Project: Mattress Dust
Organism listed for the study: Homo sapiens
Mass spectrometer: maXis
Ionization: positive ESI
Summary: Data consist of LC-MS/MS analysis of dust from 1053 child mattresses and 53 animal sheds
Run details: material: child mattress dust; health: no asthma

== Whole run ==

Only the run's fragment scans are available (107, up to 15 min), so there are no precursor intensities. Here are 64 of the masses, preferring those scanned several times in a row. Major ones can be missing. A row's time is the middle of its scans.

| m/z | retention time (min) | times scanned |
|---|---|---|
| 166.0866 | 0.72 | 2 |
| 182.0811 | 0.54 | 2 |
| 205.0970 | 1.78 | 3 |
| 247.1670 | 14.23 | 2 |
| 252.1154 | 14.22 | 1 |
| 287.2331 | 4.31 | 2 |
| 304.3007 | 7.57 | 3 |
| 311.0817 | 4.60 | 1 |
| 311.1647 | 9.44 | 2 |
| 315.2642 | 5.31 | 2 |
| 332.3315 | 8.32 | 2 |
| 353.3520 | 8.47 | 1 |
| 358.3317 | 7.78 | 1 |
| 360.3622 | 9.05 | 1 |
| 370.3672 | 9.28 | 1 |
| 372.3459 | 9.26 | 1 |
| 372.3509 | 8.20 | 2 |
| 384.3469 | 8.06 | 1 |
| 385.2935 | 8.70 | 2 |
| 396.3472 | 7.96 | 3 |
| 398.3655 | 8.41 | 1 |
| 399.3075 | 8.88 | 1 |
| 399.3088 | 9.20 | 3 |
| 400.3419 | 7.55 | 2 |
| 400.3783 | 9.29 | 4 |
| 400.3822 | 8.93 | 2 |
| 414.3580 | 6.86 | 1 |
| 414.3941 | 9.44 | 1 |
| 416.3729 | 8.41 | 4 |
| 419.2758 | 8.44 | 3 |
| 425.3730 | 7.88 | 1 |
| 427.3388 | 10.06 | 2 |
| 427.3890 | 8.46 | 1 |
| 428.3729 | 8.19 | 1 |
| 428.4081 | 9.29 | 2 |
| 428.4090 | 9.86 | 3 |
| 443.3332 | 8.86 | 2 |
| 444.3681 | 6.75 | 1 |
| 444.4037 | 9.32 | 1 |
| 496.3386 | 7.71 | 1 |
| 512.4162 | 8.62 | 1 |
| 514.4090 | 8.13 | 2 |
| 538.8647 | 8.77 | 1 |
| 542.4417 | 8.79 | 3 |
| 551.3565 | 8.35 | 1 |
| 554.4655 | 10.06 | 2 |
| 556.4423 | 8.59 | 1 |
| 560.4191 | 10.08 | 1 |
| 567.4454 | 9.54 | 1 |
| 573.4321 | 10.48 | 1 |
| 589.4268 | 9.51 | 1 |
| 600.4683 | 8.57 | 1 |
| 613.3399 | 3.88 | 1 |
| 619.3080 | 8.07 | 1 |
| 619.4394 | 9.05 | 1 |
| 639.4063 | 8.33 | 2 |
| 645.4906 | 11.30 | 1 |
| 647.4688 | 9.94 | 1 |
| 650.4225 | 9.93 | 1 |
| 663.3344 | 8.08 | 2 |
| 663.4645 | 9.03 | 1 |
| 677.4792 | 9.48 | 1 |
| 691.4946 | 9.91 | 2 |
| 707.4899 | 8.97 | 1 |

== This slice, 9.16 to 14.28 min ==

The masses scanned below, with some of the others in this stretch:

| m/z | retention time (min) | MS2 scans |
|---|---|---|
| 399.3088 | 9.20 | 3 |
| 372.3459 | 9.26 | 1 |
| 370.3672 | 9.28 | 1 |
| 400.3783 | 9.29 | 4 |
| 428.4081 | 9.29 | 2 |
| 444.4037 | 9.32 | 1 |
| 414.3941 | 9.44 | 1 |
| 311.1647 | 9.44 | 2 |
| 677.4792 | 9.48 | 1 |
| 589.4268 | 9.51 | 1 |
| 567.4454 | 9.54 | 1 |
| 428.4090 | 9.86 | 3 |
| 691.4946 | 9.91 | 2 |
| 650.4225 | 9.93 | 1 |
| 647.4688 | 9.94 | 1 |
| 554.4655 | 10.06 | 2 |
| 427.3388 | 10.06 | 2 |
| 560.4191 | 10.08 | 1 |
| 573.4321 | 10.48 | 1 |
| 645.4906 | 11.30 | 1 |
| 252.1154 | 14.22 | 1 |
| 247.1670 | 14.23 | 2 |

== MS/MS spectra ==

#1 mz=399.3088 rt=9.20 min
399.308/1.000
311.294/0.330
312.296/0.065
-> Tentatively 2-[2-[2-(2-tridecan-7-yloxyethoxy)ethoxy]ethoxy]ethanol, CCCCCCC(CCCCCC)OCCOCCOCCOCCO or a related isomer (C21H44O5, [M+Na]+). Class: Organooxygen compounds. This ion alone may not settle the call.
Fragment ions:
  399.308 C21H44NaO5+ (precursor)
  311.294 C20H39O2+

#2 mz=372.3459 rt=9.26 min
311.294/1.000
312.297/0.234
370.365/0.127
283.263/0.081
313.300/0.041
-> The ion is C22H46NO3+. Class: Fatty Acyls. A better scan would help confirm this.
Fragment ions:
  311.294 C20H39O2+ loss of C2H7NO
  283.263 C18H35O2+ loss of C4H11NO

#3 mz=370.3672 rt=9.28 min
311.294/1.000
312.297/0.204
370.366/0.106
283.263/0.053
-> [M]+ of C23H48NO2; probably Choline stearate, CCCCCCCCCCCCCCCCCC(=O)OCC[N+](C)(C)C or a near isomer. Class: Organonitrogen compounds.
Fragment ions:
  370.366 C23H48NO2+ (precursor)
  311.294 C20H39O2+ loss of C3H9N
  283.263 C18H35O2+ loss of C5H13N

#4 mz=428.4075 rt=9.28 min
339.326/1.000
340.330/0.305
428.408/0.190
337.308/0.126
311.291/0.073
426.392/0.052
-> Ion C26H54NO3+, likely [M]+ of C26H54NO3; structure open.
Fragment ions:
  428.408 C26H54NO3+ (precursor)
  339.326 C22H43O2+ loss of C4H11NO
  311.291 C20H39O2+
Candidates for C26H54NO3 [M]+, with the chance of each:
  CCCCCCCCCCCCCCCCCCCC(=O)OCC[N+](C)(C)CCO (in silico) (0.17)
  something else (0.83)

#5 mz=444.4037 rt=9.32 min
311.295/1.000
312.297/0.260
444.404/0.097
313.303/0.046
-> Best ion formula, uncertain: C26H54NO4+.
Fragment ions:
  444.404 C26H54NO4+ (precursor)
  311.295 C20H39O2+
Candidates for C26H54NO4 [M]+, with the chance of each:
  CCCCCCCCCCCCCCCCCC(=O)OCC[N+](C)(C)CCOCCO (in silico) (0.11)
  something else (0.89)

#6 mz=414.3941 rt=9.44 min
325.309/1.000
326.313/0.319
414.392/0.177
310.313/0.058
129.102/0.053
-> Ion C25H52NO3+, likely [M]+ of C25H52NO3; structure open.
Fragment ions:
  414.392 C25H52NO3+ (precursor)
  325.309 C21H41O2+ loss of C4H11NO
  310.313 C20H40NO+
Candidates for C25H52NO3 [M]+, with the chance of each:
  CCCCCCCCCCCCCCCCCC(=O)OCCC[N+](C)(C)CCO (in silico) (0.11)
  something else (0.89)

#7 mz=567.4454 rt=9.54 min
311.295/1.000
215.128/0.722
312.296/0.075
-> Ion C30H63O9+, likely [M+H]+ of C30H62O9; structure open. A better scan would help confirm this.
Fragment ions:
  311.295 C20H39O2+
  215.128 C11H19O4+
Candidates for C30H62O9 [M+H]+, with the chance of each:
  CCCCCCCCCCCCCCOCCOCCOCCOCCOCCOCCOCCOCCO (0.35)
  something else (0.65)

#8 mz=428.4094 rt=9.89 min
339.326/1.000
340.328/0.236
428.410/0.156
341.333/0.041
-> Ion C26H54NO3+, likely [M]+ of C26H54NO3; structure open.
Fragment ions:
  428.410 C26H54NO3+ (precursor)
  339.326 C22H43O2+ loss of C4H11NO
Candidates for C26H54NO3 [M]+, with the chance of each:
  CCCCCCCCCCCCCCCCCCCC(=O)OCC[N+](C)(C)CCO (in silico) (0.17)
  something else (0.83)

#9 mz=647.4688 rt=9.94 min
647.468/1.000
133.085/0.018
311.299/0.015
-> Ion C33H68NaO10+, likely [M+Na]+ of C33H68O10; structure open. A better scan would help confirm this.
Fragment ions:
  647.468 C33H68NaO10+ (precursor)
  133.085 C6H13O3+
Candidates for C33H68O10 [M+Na]+, with the chance of each:
  CCCCCCCCCCCCCCCOCCOCCOCCOCCOCCOCCOCCOCCOCCO (0.17)
  CCCCCCCCCCCCOCC(C)OCC(C)OCC(C)OCCOCCOCCOCCOCCOCCO (0.07)
  CCCCCCCCCCCCCOCCOCCOCCOCCOCCOCCOCCOCCOCCOCC (0.06)
  something else (0.70)

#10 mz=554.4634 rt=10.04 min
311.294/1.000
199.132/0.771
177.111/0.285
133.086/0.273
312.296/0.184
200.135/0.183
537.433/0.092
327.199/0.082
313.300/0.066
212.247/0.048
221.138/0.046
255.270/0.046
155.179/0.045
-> The ion is C29H64NO8+. A better scan would help confirm this.

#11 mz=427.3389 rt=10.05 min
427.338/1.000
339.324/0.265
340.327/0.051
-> Tentatively 2-[2-[2-(2-pentadecoxyethoxy)ethoxy]ethoxy]ethanol, CCCCCCCCCCCCCCCOCCOCCOCCOCCO or a related isomer (C23H48O5, [M+Na]+). Class: Organooxygen compounds. This ion alone may not settle the call.
Fragment ions:
  427.338 C23H48NaO5+ (precursor)
  339.324 C22H43O2+

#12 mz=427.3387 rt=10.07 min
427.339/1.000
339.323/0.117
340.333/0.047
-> Tentatively 2-[2-[2-(2-pentadecoxyethoxy)ethoxy]ethoxy]ethanol, CCCCCCCCCCCCCCCOCCOCCOCCOCCO or a related isomer (C23H48O5, [M+Na]+). Class: Organooxygen compounds. This ion alone may not settle the call.
Fragment ions:
  427.339 C23H48NaO5+ (precursor)
  339.323 C22H43O2+

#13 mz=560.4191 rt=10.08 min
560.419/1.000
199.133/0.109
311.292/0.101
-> Best ion formula, uncertain: C29H60NaO8+. The selected precursor is its M+1 isotope peak.

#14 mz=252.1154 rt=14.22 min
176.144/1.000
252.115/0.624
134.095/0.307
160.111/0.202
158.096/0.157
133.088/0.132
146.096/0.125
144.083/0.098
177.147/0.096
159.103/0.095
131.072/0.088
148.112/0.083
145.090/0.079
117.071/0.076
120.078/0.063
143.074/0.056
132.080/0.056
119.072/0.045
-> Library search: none. Candidate ion formulas, none certain: C12H18N3OS+ 0.22.

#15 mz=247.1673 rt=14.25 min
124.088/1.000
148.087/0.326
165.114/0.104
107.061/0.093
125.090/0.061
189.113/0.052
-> Best ion formula, uncertain: C12H19N6+.
Fragment ions:
  189.113 C10H13N4+ loss of C2H6N2
  165.114 C8H13N4+ loss of C4H6N2
  148.087 C8H10N3+ loss of C4H9N3
  124.088 C6H10N3+
  107.061 C6H7N2+

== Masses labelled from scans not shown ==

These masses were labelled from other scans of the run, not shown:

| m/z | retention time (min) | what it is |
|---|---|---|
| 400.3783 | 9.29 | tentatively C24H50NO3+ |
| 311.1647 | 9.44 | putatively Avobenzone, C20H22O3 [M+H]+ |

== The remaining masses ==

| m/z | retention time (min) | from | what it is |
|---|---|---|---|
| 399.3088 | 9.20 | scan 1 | tentatively 2-[2-[2-(2-tridecan-7-yloxyethoxy)ethoxy]ethoxy]ethanol or an isomer, C21H44O5 [M+Na]+, usually a lab contaminant |
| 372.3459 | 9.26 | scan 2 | probably C22H46NO3+ |
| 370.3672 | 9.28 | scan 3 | likely Choline stearate or an isomer, C23H48NO2 [M]+ |
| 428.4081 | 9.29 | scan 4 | probably C26H54NO3 [M]+ |
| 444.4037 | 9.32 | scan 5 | tentatively C26H54NO4+ |
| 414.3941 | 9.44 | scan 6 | probably C25H52NO3 [M]+ |
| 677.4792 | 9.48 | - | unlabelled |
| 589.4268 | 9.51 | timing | probably [M+Na]+ of the molecule that gives 567.4454 (C30H62O9) |
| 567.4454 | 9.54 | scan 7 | probably C30H62O9 [M+H]+ |
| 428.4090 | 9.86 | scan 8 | probably C26H54NO3 [M]+ |
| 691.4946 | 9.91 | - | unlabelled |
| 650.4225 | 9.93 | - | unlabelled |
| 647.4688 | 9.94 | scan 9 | probably C33H68O10 [M+Na]+ |
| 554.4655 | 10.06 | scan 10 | probably C29H64NO8+ |
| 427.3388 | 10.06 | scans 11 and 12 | tentatively 2-[2-[2-(2-pentadecoxyethoxy)ethoxy]ethoxy]ethanol or an isomer, C23H48O5 [M+Na]+, usually a lab contaminant |
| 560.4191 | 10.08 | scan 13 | perhaps an isotope peak of C29H60NaO8+ |
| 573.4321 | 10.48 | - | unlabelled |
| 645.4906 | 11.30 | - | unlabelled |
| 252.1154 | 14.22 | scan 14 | unlabelled |
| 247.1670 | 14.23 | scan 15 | tentatively C12H19N6+ |

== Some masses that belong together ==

- At 9.54 min, 2 masses probably come from one molecule, C30H62O9: 567.4454 [M+H]+ and 589.4268 [M+Na]+.